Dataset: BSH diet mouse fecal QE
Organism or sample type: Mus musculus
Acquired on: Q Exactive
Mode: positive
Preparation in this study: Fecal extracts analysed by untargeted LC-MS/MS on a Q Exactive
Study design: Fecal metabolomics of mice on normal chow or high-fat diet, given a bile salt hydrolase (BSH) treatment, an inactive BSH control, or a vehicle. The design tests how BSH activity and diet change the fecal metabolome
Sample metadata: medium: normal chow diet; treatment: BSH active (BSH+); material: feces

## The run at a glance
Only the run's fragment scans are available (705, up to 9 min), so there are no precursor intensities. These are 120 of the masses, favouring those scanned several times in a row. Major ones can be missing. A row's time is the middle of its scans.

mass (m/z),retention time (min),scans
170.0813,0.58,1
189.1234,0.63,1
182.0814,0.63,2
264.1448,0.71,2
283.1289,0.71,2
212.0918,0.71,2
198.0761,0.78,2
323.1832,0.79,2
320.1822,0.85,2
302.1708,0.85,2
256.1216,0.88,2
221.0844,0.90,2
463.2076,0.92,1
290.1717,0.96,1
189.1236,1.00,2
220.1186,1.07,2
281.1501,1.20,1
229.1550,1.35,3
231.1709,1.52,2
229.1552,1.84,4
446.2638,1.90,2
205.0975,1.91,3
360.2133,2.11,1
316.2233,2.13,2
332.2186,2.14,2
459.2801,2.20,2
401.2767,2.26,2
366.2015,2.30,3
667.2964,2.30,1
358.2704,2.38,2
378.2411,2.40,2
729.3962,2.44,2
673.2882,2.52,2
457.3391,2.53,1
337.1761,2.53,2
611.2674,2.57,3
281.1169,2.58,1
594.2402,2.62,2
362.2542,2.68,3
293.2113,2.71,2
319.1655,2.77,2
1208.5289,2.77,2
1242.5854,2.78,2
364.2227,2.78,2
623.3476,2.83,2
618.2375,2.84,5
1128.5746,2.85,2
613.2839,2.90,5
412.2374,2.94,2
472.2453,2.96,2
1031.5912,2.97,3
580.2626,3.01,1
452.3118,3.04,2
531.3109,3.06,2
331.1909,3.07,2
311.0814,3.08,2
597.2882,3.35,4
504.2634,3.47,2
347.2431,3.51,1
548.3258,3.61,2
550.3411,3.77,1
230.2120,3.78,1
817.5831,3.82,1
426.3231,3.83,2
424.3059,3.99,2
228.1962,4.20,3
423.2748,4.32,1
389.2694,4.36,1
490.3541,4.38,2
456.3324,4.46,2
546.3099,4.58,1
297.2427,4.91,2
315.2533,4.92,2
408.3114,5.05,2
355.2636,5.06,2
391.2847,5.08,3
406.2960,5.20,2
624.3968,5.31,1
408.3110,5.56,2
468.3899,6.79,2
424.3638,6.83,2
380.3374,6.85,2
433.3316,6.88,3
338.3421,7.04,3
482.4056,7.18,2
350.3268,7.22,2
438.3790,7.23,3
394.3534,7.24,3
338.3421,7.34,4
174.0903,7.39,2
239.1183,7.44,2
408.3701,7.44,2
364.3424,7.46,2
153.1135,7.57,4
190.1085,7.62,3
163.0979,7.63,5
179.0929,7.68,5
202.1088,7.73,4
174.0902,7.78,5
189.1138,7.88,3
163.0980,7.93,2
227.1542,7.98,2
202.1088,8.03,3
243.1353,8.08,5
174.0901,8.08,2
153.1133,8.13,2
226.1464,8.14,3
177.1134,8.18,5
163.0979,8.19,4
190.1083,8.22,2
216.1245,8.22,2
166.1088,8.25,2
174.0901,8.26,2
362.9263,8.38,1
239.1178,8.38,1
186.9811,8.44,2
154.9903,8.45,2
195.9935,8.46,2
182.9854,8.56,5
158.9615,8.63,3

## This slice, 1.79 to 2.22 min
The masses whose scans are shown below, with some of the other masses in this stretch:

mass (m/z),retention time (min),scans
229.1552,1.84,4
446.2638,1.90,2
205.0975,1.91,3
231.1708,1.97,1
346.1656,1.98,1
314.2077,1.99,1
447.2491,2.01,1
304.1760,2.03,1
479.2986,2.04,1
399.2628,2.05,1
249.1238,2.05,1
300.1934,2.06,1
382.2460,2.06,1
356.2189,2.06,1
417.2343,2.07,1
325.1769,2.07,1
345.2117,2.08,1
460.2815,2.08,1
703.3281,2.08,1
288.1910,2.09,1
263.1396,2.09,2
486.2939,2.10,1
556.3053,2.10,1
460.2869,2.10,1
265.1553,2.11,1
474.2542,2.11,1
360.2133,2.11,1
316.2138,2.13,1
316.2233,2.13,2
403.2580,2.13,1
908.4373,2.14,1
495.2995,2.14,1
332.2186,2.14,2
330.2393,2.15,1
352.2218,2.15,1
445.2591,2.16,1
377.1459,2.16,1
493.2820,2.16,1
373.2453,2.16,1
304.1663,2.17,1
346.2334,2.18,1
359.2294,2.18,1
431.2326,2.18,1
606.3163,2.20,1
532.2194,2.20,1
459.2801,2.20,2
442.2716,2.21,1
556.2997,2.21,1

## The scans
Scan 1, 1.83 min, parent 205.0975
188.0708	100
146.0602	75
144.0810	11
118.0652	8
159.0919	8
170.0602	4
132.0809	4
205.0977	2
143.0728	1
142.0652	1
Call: Neutral formula C11H12N2O2 ([M+H]+); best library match Tryptophan, SMILES NC(Cc1c[nH]c2ccccc12)C(=O)O. Alternative with the same formula: O=C(O)CNCc1c[nH]c2ccccc12. (Indoles and derivatives).
Peaks:
- 205.0977 = C11H13N2O2+ (precursor)
- 188.0708 = C11H10NO2+ (NH3 lost)
- 170.0602 = C11H8NO+ (H2O + NH3 lost)
- 159.0919 = C10H11N2+ (CH2O2 lost)
- 146.0602 = C9H8NO+ (C2H5NO lost)
- 144.0810 = C10H10N+ (CH3NO2 lost)
- 142.0652 = C10H8N+ (CH5NO2 lost)
- 132.0809 = C9H10N+ (C2H3NO2 lost)
- 118.0652 = C8H8N+ (C3H5NO2 lost)

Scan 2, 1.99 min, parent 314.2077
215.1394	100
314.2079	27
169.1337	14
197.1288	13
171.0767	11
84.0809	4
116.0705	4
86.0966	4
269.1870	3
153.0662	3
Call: Tentatively Val-Pro-Val, CC(C)C(N)C(=O)N1CCCC1C(=O)NC(C(=O)O)C(C)C or a related isomer (C15H27N3O4, [M+H]+).
Peaks:
- 314.2079 = C15H28N3O4+ (precursor)
- 215.1394 = C10H19N2O3+ (C5H9NO lost)
- 197.1288 = C10H17N2O2+
- 171.0767 = C7H11N2O3+
- 169.1337 = C9H17N2O+
- 84.0809 = C5H10N+

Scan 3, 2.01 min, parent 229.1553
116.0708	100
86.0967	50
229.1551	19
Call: Likely formula C11H20N2O3 ([M+H]+, ion C11H21N2O3+). Class: Carboxylic acids and derivatives.
Peaks:
- 229.1551 = C11H21N2O3+ (precursor)
- 116.0708 = C5H10NO2+
- 86.0967 = C5H12N+
Possible structures for C11H20N2O3 [M+H]+ (probability):
- H-Ile-Pro-OH, CCC(C)C(N)C(=O)N1CCCC1C(=O)O, p=0.29
- Leucylproline, CC(C)CC(N)C(=O)N1CCCC1C(=O)O, p=0.17
- something else, p=0.54

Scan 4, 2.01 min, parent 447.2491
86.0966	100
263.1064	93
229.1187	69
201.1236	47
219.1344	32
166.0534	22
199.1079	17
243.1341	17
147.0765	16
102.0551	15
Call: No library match. Formula: undetermined. Low-mass fragments fit 147.0765 C5H11N2O3+, 102.0551 C4H8NO2+, 86.0966 C5H12N+.

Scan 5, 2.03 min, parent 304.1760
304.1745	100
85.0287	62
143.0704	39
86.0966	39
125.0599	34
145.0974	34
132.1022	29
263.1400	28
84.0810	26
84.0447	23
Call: Likely formula C14H25NO6 ([M+H]+, ion C14H26NO6+).
Peaks:
- 304.1745 = C14H26NO6+ (precursor)
- 143.0704 = C7H11O3+
- 132.1022 = C6H14NO2+
- 125.0599 = C7H9O2+
- 86.0966 = C5H12N+
- 85.0287 = C4H5O2+
- 84.0810 = C5H10N+
- 84.0447 = C4H6NO+

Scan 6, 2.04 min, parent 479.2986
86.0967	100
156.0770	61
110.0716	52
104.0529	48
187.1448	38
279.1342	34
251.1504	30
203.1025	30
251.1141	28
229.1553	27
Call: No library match. Tentative formulas, best first: C23H39N6O5+, score 0.11. Low-mass fragments fit 156.0770 C6H10N3O2+, 110.0716 C5H8N3+, 86.0967 C5H12N+.

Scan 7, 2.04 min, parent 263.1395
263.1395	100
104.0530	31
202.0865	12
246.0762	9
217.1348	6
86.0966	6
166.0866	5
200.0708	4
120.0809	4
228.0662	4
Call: Tentative composition C14H19N2O3+. This scan alone may not settle the call.

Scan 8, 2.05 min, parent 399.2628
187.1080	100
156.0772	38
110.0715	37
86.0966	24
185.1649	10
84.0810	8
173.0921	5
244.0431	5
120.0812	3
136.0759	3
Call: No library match. Formula: undetermined. Low-mass fragments fit 156.0772 C6H10N3O2+, 110.0715 C5H8N3+, 86.0966 C5H12N+, 84.0810 C5H10N+.

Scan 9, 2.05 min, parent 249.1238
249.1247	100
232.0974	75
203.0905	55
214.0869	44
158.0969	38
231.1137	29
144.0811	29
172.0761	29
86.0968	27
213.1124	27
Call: Tentative composition C13H17N2O3+.
Peaks:
- 249.1247 = C13H17N2O3+ (precursor)
- 232.0974 = C13H14NO3+ (NH3 lost)
- 231.1137 = C13H15N2O2+ (H2O lost)
- 214.0869 = C13H12NO2+ (H2O + NH3 lost)
- 172.0761 = C11H10NO+ (C2H7NO2 lost)
- 158.0969 = C11H12N+ (C2H5NO3 lost)
- 144.0811 = C10H10N+
- 86.0968 = C5H12N+

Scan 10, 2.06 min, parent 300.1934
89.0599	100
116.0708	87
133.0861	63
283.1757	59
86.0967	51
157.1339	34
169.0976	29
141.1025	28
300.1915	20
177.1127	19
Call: Tentative composition C14H26N3O4+.
Peaks:
- 300.1915 = C14H26N3O4+ (precursor)
- 169.0976 = C8H13N2O2+
- 157.1339 = C8H17N2O+
- 141.1025 = C7H13N2O+
- 116.0708 = C5H10NO2+
- 86.0967 = C5H12N+

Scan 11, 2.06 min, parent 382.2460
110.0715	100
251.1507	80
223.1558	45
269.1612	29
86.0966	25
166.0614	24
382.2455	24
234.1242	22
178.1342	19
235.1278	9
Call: Likely formula C18H31N5O4 ([M+H]+, ion C18H32N5O4+). Class: Polypeptides.
Peaks:
- 382.2455 = C18H32N5O4+ (precursor)
- 269.1612 = C12H21N4O3+
- 251.1507 = C12H19N4O2+
- 234.1242 = C12H16N3O2+
- 223.1558 = C11H19N4O+
- 178.1342 = C10H16N3+
- 166.0614 = C7H8N3O2+
- 110.0715 = C5H8N3+
- 86.0966 = C5H12N+
Possible structures for C18H31N5O4 [M+H]+ (probability):
- CC(C)CC(N)C(=O)NC(Cc1cnc[nH]1)C(=O)NC(CC(C)C)C(=O)O, p=0.15
- CCC(C)C(NC(=O)C(Cc1cnc[nH]1)NC(=O)C(N)CC(C)C)C(=O)O, p=0.09
- CCC(C)C(N)C(=O)NC(Cc1cnc[nH]1)C(=O)NC(CC(C)C)C(=O)O, p=0.05
- CCC(C)C(N)C(=O)NC(Cc1cnc[nH]1)C(=O)NC(C(=O)O)C(C)CC, p=0.04
- something else, p=0.67

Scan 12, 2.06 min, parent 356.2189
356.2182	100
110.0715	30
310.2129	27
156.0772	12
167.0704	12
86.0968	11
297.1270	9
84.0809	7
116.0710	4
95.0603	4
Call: Likely formula C17H29N3O5 ([M+H]+, ion C17H30N3O5+).
Peaks:
- 356.2182 = C17H30N3O5+ (precursor)
- 310.2129 = C16H28N3O3+ (CH2O2 lost)
- 167.0704 = C9H11O3+
- 156.0772 = C6H10N3O2+
- 116.0710 = C5H10NO2+
- 110.0715 = C5H8N3+
- 95.0603 = C5H7N2+
- 86.0968 = C5H12N+
- 84.0809 = C5H10N+

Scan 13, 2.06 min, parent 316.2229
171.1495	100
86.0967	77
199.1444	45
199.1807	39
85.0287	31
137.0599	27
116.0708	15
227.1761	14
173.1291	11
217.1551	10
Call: Likely formula C15H29N3O4 ([M+H]+, ion C15H30N3O4+).
Peaks:
- 227.1761 = C12H23N2O2+ (C3H7NO2 lost)
- 217.1551 = C10H21N2O3+ (C5H9NO lost)
- 199.1807 = C11H23N2O+
- 199.1444 = C10H19N2O2+
- 173.1291 = C8H17N2O2+
- 171.1495 = C9H19N2O+
- 137.0599 = C8H9O2+
- 116.0708 = C5H10NO2+
- 86.0967 = C5H12N+
- 85.0287 = C4H5O2+
Possible structures for C15H29N3O4 [M+H]+ (probability):
- Leu-Leu-Ala, CC(C)CC(N)C(=O)NC(CC(C)C)C(=O)NC(C)C(=O)O, p=0.13
- Leu-Ile-Ala, CCC(C)C(NC(=O)C(N)CC(C)C)C(=O)NC(C)C(=O)O, p=0.06
- Ile-Leu-Ala, CCC(C)C(N)C(=O)NC(CC(C)C)C(=O)NC(C)C(=O)O, p=0.05
- Ile-Ile-Ala, CCC(C)C(N)C(=O)NC(C(=O)NC(C)C(=O)O)C(C)CC, p=0.04
- something else, p=0.72

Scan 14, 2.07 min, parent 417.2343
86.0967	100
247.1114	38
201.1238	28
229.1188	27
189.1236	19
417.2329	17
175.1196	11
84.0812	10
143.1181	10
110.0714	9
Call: Likely formula C18H32N4O7 ([M+H]+, ion C18H33N4O7+). This scan alone may not settle the call.
Peaks:
- 417.2329 = C18H33N4O7+ (precursor)
- 229.1188 = C10H17N2O4+
- 201.1238 = C9H17N2O3+
- 189.1236 = C8H17N2O3+
- 175.1196 = C6H15N4O2+
- 143.1181 = C7H15N2O+
- 110.0714 = C5H8N3+
- 86.0967 = C5H12N+
- 84.0812 = C5H10N+

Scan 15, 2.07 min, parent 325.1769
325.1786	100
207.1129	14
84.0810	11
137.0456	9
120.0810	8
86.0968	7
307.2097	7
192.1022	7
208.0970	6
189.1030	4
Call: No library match. Formula: undetermined. Low-mass fragments fit 137.0456 C5H5N4O+, 120.0810 C8H10N+, 86.0968 C5H12N+, 84.0810 C5H10N+.

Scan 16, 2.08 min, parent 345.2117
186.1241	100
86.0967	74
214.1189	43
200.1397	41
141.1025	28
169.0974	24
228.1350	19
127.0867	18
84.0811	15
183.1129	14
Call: Likely formula C15H28N4O5 ([M+H]+, ion C15H29N4O5+).
Peaks:
- 228.1350 = C10H18N3O3+
- 214.1189 = C9H16N3O3+
- 200.1397 = C9H18N3O2+
- 186.1241 = C8H16N3O2+
- 183.1129 = C9H15N2O2+
- 169.0974 = C8H13N2O2+
- 141.1025 = C7H13N2O+
- 127.0867 = C6H11N2O+
- 86.0967 = C5H12N+
- 84.0811 = C5H10N+

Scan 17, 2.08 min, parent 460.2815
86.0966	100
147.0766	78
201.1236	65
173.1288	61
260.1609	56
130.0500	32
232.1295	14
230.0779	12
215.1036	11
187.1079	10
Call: Tentative composition C25H38N3O5+. This ion alone may not settle the call.
Peaks:
- 260.1609 = C11H22N3O4+
- 232.1295 = C9H18N3O4+
- 230.0779 = C8H12N3O5+
- 215.1036 = C9H15N2O4+
- 201.1236 = C9H17N2O3+
- 187.1079 = C8H15N2O3+
- 173.1288 = C8H17N2O2+
- 147.0766 = C5H11N2O3+
- 130.0500 = C5H8NO3+
- 86.0966 = C5H12N+

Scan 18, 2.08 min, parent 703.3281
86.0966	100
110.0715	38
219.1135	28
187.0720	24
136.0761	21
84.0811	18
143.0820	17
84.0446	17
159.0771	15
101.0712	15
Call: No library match. Formula: undetermined. Low-mass fragments fit 159.0771 C6H11N2O3+, 143.0820 C6H11N2O2+, 136.0761 C8H10NO+, 110.0715 C5H8N3+, 101.0712 C4H9N2O+, 86.0966 C5H12N+, 84.0811 C5H10N+, 84.0446 C4H6NO+.

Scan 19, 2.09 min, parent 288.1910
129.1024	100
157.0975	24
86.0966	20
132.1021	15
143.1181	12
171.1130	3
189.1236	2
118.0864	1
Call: Likely formula C13H25N3O4 ([M+H]+, ion C13H26N3O4+). Class: Carboxylic acids and derivatives.
Peaks:
- 157.0975 = C7H13N2O2+
- 143.1181 = C7H15N2O+
- 132.1021 = C6H14NO2+
- 129.1024 = C6H13N2O+
- 86.0966 = C5H12N+
Possible structures for C13H25N3O4 [M+H]+ (probability):
- Gly-Val-Leu, CC(C)CC(NC(=O)C(NC(=O)CN)C(C)C)C(=O)O, p=0.32
- Gly-Val-Ile, CCC(C)C(NC(=O)C(NC(=O)CN)C(C)C)C(=O)O, p=0.07
- something else, p=0.61

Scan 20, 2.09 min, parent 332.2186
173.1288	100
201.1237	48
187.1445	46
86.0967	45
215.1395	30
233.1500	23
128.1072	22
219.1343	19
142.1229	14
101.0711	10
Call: Likely formula C15H29N3O5 ([M+H]+, ion C15H30N3O5+). Class: Polypeptides.
Peaks:
- 233.1500 = C10H21N2O4+ (C5H9NO lost)
- 219.1343 = C9H19N2O4+
- 215.1395 = C10H19N2O3+
- 201.1237 = C9H17N2O3+
- 187.1445 = C9H19N2O2+
- 173.1288 = C8H17N2O2+
- 142.1229 = C8H16NO+
- 128.1072 = C7H14NO+
- 101.0711 = C4H9N2O+
- 86.0967 = C5H12N+
Possible structures for C15H29N3O5 [M+H]+ (probability):
- Val-Thr-Ile, CCC(C)C(NC(=O)C(NC(=O)C(N)C(C)C)C(C)O)C(=O)O, p=0.08
- Val-Thr-Leu, CC(C)CC(NC(=O)C(NC(=O)C(N)C(C)C)C(C)O)C(=O)O, p=0.06
- something else, p=0.86

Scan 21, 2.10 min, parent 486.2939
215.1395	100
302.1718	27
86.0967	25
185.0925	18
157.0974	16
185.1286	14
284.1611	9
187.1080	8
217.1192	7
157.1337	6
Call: Likely formula C22H39N5O7 ([M+H]+, ion C22H40N5O7+). Class: Polypeptides.
Peaks:
- 302.1718 = C13H24N3O5+
- 284.1611 = C13H22N3O4+
- 217.1192 = C9H17N2O4+
- 215.1395 = C10H19N2O3+
- 187.1080 = C8H15N2O3+
- 185.1286 = C9H17N2O2+
- 185.0925 = C8H13N2O3+
- 157.1337 = C8H17N2O+
- 157.0974 = C7H13N2O2+
- 86.0967 = C5H12N+
Possible structures for C22H39N5O7 [M+H]+ (probability):
- CC(C)CC(N)C(=O)NC(C)C(=O)NC(CO)C(=O)N1CCCC1C(=O)NC(C(=O)O)C(C)C (in silico), p=0.09
- CC(C)CC(NC(=O)C(C)N)C(=O)NC(CO)C(=O)N1CCCC1C(=O)NC(C(=O)O)C(C)C (in silico), p=0.03
- something else, p=0.88

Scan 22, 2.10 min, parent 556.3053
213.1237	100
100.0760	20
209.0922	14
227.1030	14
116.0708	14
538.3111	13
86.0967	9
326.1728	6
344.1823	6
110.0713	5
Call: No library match. Formula: undetermined. Low-mass fragments fit 116.0708 C5H10NO2+, 100.0760 C5H10NO+, 86.0967 C5H12N+.

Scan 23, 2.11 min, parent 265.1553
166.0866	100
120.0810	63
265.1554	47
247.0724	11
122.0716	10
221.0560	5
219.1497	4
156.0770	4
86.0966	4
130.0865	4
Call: Likely formula C14H20N2O3 ([M+H]+, ion C14H21N2O3+). Class: Carboxylic acids and derivatives.
Peaks:
- 265.1554 = C14H21N2O3+ (precursor)
- 219.1497 = C13H19N2O+ (CH2O2 lost)
- 166.0866 = C9H12NO2+ (C5H9NO lost)
- 120.0810 = C8H10N+

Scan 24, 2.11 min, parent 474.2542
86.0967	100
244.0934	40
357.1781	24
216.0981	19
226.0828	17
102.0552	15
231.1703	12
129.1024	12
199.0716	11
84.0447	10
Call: Tentative composition C20H36N5O8+.
Peaks:
- 357.1781 = C15H25N4O6+
- 244.0934 = C9H14N3O5+
- 231.1703 = C11H23N2O3+
- 226.0828 = C9H12N3O4+
- 216.0981 = C8H14N3O4+
- 199.0716 = C8H11N2O4+
- 129.1024 = C6H13N2O+
- 102.0552 = C4H8NO2+
- 86.0967 = C5H12N+
- 84.0447 = C4H6NO+
Possible structures for C20H35N5O8 [M+H]+ (probability):
- CC(C)CC(NC(=O)C(CCC(=O)O)NC(=O)C(N)CC(N)=O)C(=O)NC(C(=O)O)C(C)C (in silico), p=0.07
- CCC(C)C(NC(=O)C(CCC(=O)O)NC(=O)C(N)CC(N)=O)C(=O)NC(C(=O)O)C(C)C (in silico), p=0.03
- something else, p=0.90

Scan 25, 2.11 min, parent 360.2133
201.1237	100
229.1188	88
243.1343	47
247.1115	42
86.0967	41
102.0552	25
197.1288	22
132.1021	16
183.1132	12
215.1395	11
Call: Likely formula C16H29N3O6 ([M+H]+, ion C16H30N3O6+).
Peaks:
- 243.1343 = C11H19N2O4+
- 229.1188 = C10H17N2O4+
- 215.1395 = C10H19N2O3+
- 201.1237 = C9H17N2O3+
- 197.1288 = C10H17N2O2+
- 183.1132 = C9H15N2O2+
- 132.1021 = C6H14NO2+
- 102.0552 = C4H8NO2+
- 86.0967 = C5H12N+

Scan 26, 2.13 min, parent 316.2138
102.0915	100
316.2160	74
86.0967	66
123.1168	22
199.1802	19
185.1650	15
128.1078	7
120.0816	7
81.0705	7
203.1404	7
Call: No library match. Formula: undetermined. Low-mass fragments fit 128.1078 C7H14NO+, 123.1168 C9H15+, 102.0915 C5H12NO+, 86.0967 C5H12N+, 81.0705 C6H9+.

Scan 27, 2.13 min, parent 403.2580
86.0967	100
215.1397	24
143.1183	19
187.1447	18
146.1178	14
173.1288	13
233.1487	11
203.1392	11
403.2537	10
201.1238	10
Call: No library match. Formula: undetermined. Low-mass fragments fit 173.1288 C8H17N2O2+, 146.1178 C7H16NO2+, 143.1183 C7H15N2O+, 86.0967 C5H12N+.

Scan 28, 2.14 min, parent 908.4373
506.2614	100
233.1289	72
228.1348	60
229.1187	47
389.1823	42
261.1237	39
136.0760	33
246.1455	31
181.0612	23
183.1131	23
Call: Tentative composition C40H62N9O15+.
Peaks:
- 261.1237 = C14H17N2O3+
- 233.1289 = C13H17N2O2+
- 229.1187 = C10H17N2O4+
- 228.1348 = C10H18N3O3+
- 183.1131 = C9H15N2O2+
- 181.0612 = C8H9N2O3+
- 136.0760 = C8H10NO+

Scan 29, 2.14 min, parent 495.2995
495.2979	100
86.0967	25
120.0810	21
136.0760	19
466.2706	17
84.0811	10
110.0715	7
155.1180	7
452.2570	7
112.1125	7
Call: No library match. Formula: undetermined. Low-mass fragments fit 155.1180 C8H15N2O+, 136.0760 C8H10NO+, 120.0810 C8H10N+, 112.1125 C7H14N+, 110.0715 C5H8N3+, 86.0967 C5H12N+, 84.0811 C5H10N+.

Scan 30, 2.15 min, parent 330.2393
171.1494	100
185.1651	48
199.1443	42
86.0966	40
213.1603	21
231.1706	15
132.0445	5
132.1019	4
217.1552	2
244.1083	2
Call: Likely formula C16H31N3O4 ([M+H]+, ion C16H32N3O4+).
Peaks:
- 231.1706 = C11H23N2O3+ (C5H9NO lost)
- 213.1603 = C11H21N2O2+
- 199.1443 = C10H19N2O2+
- 185.1651 = C10H21N2O+
- 171.1494 = C9H19N2O+
- 132.0445 = C8H6NO+
- 86.0966 = C5H12N+
Possible structures for C16H31N3O4 [M+H]+ (probability):
- Leu-Val-Val, CC(C)CC(N)C(=O)NC(C(=O)NC(C(=O)O)C(C)C)C(C)C, p=0.08
- Ile-Val-Val, CCC(C)C(N)C(=O)NC(C(=O)NC(C(=O)O)C(C)C)C(C)C, p=0.04
- something else, p=0.88

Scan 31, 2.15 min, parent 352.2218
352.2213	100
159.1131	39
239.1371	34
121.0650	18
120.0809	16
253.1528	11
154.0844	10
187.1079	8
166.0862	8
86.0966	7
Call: Comes out with scan 30, and the two masses fit one molecule, C16H31N3O4, as [M+H]+ there and [M+Na]+ here. The ion is then C16H31N3NaO4+.
Peaks:
- 352.2213 = C16H31N3NaO4+ (precursor)
- 253.1528 = C11H22N2NaO3+ (C5H9NO lost)
- 239.1371 = C10H20N2NaO3+
- 187.1079 = C8H15N2O3+
- 166.0862 = C9H12NO2+
- 159.1131 = C7H15N2O2+
- 154.0844 = C6H13NNaO2+
- 121.0650 = C8H9O+
- 120.0809 = C8H10N+
- 86.0966 = C5H12N+

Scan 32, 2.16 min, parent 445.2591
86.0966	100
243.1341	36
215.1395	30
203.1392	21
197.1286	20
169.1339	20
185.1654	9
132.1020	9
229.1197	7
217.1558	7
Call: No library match. Formula: undetermined. Low-mass fragments fit 169.1339 C9H17N2O+, 132.1020 C6H14NO2+, 86.0966 C5H12N+.

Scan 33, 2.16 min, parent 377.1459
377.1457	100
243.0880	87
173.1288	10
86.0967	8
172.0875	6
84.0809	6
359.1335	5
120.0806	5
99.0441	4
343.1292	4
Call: Level 3: C17H20N4O6 | [M+H]+ | Riboflavin or isomer | Cc1cc2nc3c(O)nc(=O)nc-3n(CC(O)C(O)C(O)CO)c2cc1C. (Organoheterocyclic compounds / Pteridines and derivatives).
Peaks:
- 377.1457 = C17H21N4O6+ (precursor)
- 243.0880 = C12H11N4O2+
- 172.0875 = C10H10N3+
- 99.0441 = C5H7O2+

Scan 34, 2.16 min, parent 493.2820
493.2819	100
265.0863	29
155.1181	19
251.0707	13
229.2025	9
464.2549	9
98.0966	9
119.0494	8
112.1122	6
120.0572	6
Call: Tentatively O=C1C2c3cc(ccc3OC2c2ccc(O)cc2)C2CC(O)=NCCCN1CCCCNCCCN2 or a related isomer (C28H36N4O4, [M+H]+). Class: 2-arylbenzofuran flavonoids.
Peaks:
- 493.2819 = C28H37N4O4+ (precursor)
- 464.2549 = C27H34N3O4+ (CH3N lost)
- 265.0863 = C17H13O3+
- 251.0707 = C16H11O3+
- 229.2025 = C11H25N4O+
- 155.1181 = C8H15N2O+
- 120.0572 = C8H8O+•
- 119.0494 = C8H7O+
- 112.1122 = C7H14N+
- 98.0966 = C6H12N+
Possible structures for C28H36N4O4 [M+H]+ (probability):
- O=C1C2c3cc(ccc3OC2c2ccc(O)cc2)C2CC(O)=NCCCN1CCCCNCCCN2, p=0.35
- O=C1CC2NCCCNCCCCN(CCCN1)C(=O)C=Cc1ccc(O)c(c1)Oc1ccc2cc1, p=0.12
- O=C1CC2NCCCNCCCCN(CCCN1)C(=O)C1c3c(cccc32)OC1c1ccc(O)cc1, p=0.11
- O=C1CC2NCCCCNCCCN(CCCN1)C(=O)C1c3cc2ccc3OC1c1ccc(O)cc1, p=0.06
- something else, p=0.36

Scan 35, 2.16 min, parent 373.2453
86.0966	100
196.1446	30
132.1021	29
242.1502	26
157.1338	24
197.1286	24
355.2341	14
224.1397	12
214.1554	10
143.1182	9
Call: Tentatively Gln-Leu-Ile, CCC(C)C(NC(=O)C(CC(C)C)NC(=O)C(N)CCC(N)=O)C(=O)O or a related isomer (C17H32N4O5, [M+H]+). Class: Carboxylic acids and derivatives.
Peaks:
- 355.2341 = C17H31N4O4+ (H2O lost)
- 242.1502 = C11H20N3O3+
- 224.1397 = C11H18N3O2+
- 214.1554 = C10H20N3O2+
- 197.1286 = C10H17N2O2+
- 196.1446 = C10H18N3O+
- 157.1338 = C8H17N2O+
- 143.1182 = C7H15N2O+
- 132.1021 = C6H14NO2+
- 86.0966 = C5H12N+

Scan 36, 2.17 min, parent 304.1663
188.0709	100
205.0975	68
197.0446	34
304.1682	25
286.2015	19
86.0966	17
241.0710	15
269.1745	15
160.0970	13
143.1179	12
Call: Likely Val-trp, CC(C)C(N)C(=O)NC(Cc1c[nH]c2ccccc12)C(=O)O or a close isomer (C16H21N3O3, [M+H]+).
Peaks:
- 304.1682 = C16H22N3O3+ (precursor)
- 205.0975 = C11H13N2O2+ (C5H9NO lost)
- 188.0709 = C11H10NO2+
- 160.0970 = C7H14NO3+
- 143.1179 = C7H15N2O+
- 86.0966 = C5H12N+
Possible structures for C16H21N3O3 [M+H]+ (probability):
- Val-trp, CC(C)C(N)C(=O)NC(Cc1c[nH]c2ccccc12)C(=O)O, p=0.26
- NCCCCC(=O)NC(Cc1c[nH]c2ccccc12)C(=O)O (in silico), p=0.04
- 2-(2-aminopentanoylamino)-3-(1H-indol-3-yl)propanoic acid, CCCC(N)C(=O)NC(Cc1c[nH]c2ccccc12)C(=O)O, p=0.04
- something else, p=0.66

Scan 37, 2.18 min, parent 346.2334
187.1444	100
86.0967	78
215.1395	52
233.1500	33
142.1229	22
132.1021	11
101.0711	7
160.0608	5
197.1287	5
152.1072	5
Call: Likely formula C16H31N3O5 ([M+H]+, ion C16H32N3O5+). Class: Polypeptides.
Peaks:
- 233.1500 = C10H21N2O4+
- 215.1395 = C10H19N2O3+
- 197.1287 = C10H17N2O2+
- 187.1444 = C9H19N2O2+
- 160.0608 = C6H10NO4+
- 152.1072 = C9H14NO+
- 142.1229 = C8H16NO+
- 132.1021 = C6H14NO2+
- 101.0711 = C4H9N2O+
- 86.0967 = C5H12N+
Possible structures for C16H31N3O5 [M+H]+ (probability):
- Thr-Ile-Ile, CCC(C)C(NC(=O)C(NC(=O)C(N)C(C)O)C(C)CC)C(=O)O, p=0.13
- Thr-Ile-Leu, CCC(C)C(NC(=O)C(N)C(C)O)C(=O)NC(CC(C)C)C(=O)O, p=0.07
- Thr-Leu-Ile, CCC(C)C(NC(=O)C(CC(C)C)NC(=O)C(N)C(C)O)C(=O)O, p=0.05
- something else, p=0.75

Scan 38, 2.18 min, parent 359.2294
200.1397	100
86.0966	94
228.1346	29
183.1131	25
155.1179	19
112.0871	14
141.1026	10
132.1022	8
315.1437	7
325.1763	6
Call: Tentatively Leu-Asn-Ile, CCC(C)C(NC(=O)C(CC(N)=O)NC(=O)C(N)CC(C)C)C(=O)O or a related isomer (C16H30N4O5, [M+H]+). Class: Polypeptides.
Peaks:
- 228.1346 = C10H18N3O3+
- 200.1397 = C9H18N3O2+
- 183.1131 = C9H15N2O2+
- 155.1179 = C8H15N2O+
- 141.1026 = C7H13N2O+
- 132.1022 = C6H14NO2+
- 112.0871 = C5H10N3+
- 86.0966 = C5H12N+

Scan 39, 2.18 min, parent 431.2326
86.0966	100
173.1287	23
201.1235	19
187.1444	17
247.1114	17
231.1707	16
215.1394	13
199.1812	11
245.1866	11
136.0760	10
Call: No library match. Tentative formulas, best first: C19H35N4O5S+, score 0.36; C27H31N2O3+, score 0.09. Low-mass fragments fit 173.1287 C8H17N2O2+, 136.0760 C8H10NO+, 86.0966 C5H12N+.

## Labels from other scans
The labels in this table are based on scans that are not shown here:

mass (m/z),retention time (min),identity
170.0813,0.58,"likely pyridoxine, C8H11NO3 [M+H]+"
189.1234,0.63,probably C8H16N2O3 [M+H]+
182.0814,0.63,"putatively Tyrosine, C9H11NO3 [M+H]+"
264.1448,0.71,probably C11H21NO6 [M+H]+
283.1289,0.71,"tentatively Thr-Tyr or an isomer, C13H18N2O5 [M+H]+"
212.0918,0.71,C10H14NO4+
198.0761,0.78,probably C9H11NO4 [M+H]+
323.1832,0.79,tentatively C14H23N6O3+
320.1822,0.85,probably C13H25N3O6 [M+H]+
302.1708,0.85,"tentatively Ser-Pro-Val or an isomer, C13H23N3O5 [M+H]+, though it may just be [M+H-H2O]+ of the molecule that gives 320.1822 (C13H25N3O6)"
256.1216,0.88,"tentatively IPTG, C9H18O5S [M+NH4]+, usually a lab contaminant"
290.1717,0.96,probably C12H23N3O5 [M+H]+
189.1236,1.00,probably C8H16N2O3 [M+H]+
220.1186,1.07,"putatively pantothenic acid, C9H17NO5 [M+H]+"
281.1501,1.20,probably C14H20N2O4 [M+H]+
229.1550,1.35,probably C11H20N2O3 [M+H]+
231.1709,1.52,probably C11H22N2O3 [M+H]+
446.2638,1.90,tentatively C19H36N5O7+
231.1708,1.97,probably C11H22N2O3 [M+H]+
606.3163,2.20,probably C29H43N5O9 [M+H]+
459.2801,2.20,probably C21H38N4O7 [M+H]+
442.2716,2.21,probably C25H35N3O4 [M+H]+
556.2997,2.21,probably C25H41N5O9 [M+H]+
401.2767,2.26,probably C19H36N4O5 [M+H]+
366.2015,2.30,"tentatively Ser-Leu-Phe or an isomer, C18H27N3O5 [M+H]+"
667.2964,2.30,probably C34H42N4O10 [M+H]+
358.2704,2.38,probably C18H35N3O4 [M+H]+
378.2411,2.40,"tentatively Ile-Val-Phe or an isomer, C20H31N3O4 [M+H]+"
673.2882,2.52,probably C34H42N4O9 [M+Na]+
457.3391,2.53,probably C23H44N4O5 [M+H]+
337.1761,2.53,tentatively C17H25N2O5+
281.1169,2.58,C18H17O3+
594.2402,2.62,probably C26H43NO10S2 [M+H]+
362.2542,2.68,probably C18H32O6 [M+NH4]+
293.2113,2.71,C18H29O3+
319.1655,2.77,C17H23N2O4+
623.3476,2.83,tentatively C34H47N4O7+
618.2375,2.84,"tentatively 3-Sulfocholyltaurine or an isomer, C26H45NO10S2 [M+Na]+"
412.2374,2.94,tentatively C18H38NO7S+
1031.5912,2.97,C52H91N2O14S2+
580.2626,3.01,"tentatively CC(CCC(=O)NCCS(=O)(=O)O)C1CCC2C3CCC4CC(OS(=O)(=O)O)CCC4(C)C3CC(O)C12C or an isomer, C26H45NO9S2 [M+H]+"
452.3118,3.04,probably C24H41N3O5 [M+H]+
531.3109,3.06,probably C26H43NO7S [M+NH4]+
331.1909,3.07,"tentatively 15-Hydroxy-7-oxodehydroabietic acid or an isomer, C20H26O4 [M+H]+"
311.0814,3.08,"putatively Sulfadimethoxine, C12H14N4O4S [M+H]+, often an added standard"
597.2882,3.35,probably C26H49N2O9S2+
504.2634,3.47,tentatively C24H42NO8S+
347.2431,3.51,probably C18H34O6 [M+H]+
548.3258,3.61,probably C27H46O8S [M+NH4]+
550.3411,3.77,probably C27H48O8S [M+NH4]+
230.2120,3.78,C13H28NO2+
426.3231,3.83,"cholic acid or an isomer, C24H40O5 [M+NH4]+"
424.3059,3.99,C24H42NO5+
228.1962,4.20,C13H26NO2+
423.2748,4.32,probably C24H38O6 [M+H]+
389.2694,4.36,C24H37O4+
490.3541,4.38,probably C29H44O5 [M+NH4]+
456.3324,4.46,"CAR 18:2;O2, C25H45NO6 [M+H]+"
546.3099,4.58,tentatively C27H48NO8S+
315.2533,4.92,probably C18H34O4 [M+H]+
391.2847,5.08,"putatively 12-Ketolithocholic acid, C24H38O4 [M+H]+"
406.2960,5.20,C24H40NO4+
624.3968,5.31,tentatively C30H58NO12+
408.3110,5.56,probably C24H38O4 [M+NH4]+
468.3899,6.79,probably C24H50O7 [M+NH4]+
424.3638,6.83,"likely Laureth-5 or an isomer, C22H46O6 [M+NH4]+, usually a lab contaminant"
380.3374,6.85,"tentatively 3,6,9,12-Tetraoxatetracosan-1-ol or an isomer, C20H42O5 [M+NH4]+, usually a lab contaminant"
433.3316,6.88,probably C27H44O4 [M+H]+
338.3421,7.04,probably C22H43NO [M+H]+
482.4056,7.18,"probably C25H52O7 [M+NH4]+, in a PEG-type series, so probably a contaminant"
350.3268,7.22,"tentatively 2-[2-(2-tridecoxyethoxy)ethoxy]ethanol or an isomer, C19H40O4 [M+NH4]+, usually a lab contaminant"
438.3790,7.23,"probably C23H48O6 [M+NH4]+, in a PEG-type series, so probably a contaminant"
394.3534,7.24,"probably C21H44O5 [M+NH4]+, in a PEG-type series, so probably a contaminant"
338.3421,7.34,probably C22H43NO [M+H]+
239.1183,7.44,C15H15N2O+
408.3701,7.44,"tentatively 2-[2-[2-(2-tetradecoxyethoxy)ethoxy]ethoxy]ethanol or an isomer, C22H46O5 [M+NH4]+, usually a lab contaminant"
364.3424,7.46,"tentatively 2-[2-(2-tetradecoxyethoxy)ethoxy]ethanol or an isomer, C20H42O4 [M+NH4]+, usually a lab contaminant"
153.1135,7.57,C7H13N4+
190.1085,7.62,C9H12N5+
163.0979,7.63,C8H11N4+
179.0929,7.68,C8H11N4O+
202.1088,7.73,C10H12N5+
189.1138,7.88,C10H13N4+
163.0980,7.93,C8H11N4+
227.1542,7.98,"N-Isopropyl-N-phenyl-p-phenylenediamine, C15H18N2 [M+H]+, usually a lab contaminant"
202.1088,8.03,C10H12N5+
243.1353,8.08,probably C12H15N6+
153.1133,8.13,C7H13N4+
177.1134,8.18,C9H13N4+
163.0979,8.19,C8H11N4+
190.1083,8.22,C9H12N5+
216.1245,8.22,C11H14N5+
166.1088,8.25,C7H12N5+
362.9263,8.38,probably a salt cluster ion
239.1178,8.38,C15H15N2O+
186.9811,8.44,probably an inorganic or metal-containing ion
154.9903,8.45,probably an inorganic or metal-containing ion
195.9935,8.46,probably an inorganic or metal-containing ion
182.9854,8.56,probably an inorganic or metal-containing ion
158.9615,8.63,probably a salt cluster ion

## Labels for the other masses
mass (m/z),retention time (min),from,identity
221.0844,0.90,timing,"probably [M+H-H2O]+ of the molecule that gives 256.1216 (tentatively IPTG), usually a lab contaminant"
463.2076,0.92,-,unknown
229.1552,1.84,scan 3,probably C11H20N2O3 [M+H]+
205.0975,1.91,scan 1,"putatively Tryptophan or an isomer, C11H12N2O2 [M+H]+"
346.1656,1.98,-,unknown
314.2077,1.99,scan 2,"tentatively Val-Pro-Val or an isomer, C15H27N3O4 [M+H]+"
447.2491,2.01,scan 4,unknown
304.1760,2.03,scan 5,probably C14H25NO6 [M+H]+
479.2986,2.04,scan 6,unknown
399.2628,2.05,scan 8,unknown
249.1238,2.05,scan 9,tentatively C13H17N2O3+
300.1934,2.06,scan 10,tentatively C14H26N3O4+
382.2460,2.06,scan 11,probably C18H31N5O4 [M+H]+
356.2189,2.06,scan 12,probably C17H29N3O5 [M+H]+
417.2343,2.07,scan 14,probably C18H32N4O7 [M+H]+
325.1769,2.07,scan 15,unknown
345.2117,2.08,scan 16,probably C15H28N4O5 [M+H]+
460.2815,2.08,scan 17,tentatively C25H38N3O5+
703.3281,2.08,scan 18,unknown
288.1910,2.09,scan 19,probably C13H25N3O4 [M+H]+
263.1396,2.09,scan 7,tentatively C14H19N2O3+
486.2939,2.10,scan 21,probably C22H39N5O7 [M+H]+
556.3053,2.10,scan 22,unknown
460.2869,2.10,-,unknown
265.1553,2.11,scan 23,probably C14H20N2O3 [M+H]+
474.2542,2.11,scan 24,tentatively C20H36N5O8+
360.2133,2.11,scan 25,probably C16H29N3O6 [M+H]+
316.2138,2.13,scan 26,unknown
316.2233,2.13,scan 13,probably C15H29N3O4 [M+H]+
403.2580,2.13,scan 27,unknown
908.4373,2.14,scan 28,tentatively C40H62N9O15+
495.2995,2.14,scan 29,unknown
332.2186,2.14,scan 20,probably C15H29N3O5 [M+H]+
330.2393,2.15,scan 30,probably C16H31N3O4 [M+H]+
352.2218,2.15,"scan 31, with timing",probably [M+Na]+ of the molecule that gives 330.2393 (C16H31N3O4)
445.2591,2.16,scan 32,unknown
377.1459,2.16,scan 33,"tentatively Riboflavin or an isomer, C17H20N4O6 [M+H]+"
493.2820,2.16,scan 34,"tentatively O=C1C2c3cc(ccc3OC2c2ccc(O)cc2)C2CC(O)=NCCCN1CCCCNCCCN2 or an isomer, C28H36N4O4 [M+H]+"
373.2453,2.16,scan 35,"tentatively Gln-Leu-Ile or an isomer, C17H32N4O5 [M+H]+"
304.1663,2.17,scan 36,"likely Val-trp or an isomer, C16H21N3O3 [M+H]+"
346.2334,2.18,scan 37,probably C16H31N3O5 [M+H]+
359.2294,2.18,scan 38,"tentatively Leu-Asn-Ile or an isomer, C16H30N4O5 [M+H]+"
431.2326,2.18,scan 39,unknown
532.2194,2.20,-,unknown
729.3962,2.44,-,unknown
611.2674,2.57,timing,probably [M+NH4]+ of the molecule that gives 594.2402 (C26H43NO10S2)
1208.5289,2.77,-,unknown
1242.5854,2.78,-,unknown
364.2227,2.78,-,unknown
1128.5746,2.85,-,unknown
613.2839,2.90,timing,probably [M+NH4]+ of the molecule that gives 618.2375 (tentatively 3-Sulfocholyltaurine or an isomer)
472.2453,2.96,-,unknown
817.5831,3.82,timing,probably [2M+H]+ of the molecule that gives 426.3231 (cholic acid or an isomer)
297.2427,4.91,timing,probably [M+H-H2O]+ of the molecule that gives 315.2533 (C18H34O4)
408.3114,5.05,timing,probably [M+NH4]+ of the molecule that gives 391.2847 (putatively 12-Ketolithocholic acid)
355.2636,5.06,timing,probably [M+H-2H2O]+ of the molecule that gives 391.2847 (putatively 12-Ketolithocholic acid)
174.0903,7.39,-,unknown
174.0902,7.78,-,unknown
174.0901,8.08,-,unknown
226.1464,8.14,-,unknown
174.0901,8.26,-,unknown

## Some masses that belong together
- At 0.88 min, 2 masses probably come from one molecule, tentatively IPTG (C9H18O5S), usually a lab contaminant: 256.1216 [M+NH4]+ and 221.0844 [M+H-H2O]+.
- At 2.15 min, 2 masses probably come from one molecule, C16H31N3O4: 330.2393 [M+H]+ and 352.2218 [M+Na]+.
- At 2.62 min, 2 masses probably come from one molecule, C26H43NO10S2: 594.2402 [M+H]+ and 611.2674 [M+NH4]+.
- At 2.84 min, 2 masses probably come from one molecule, tentatively 3-Sulfocholyltaurine or an isomer (C26H45NO10S2): 618.2375 [M+Na]+ and 613.2839 [M+NH4]+.
- At 3.83 min, 2 masses probably come from one molecule, cholic acid or an isomer (C24H40O5): 426.3231 [M+NH4]+ and 817.5831 [2M+H]+.
- At 4.92 min, 2 masses probably come from one molecule, C18H34O4: 315.2533 [M+H]+ and 297.2427 [M+H-H2O]+.
- At 5.08 min, 3 masses probably come from one molecule, putatively 12-Ketolithocholic acid (C24H38O4): 391.2847 [M+H]+, 408.3114 [M+NH4]+ and 355.2636 [M+H-2H2O]+.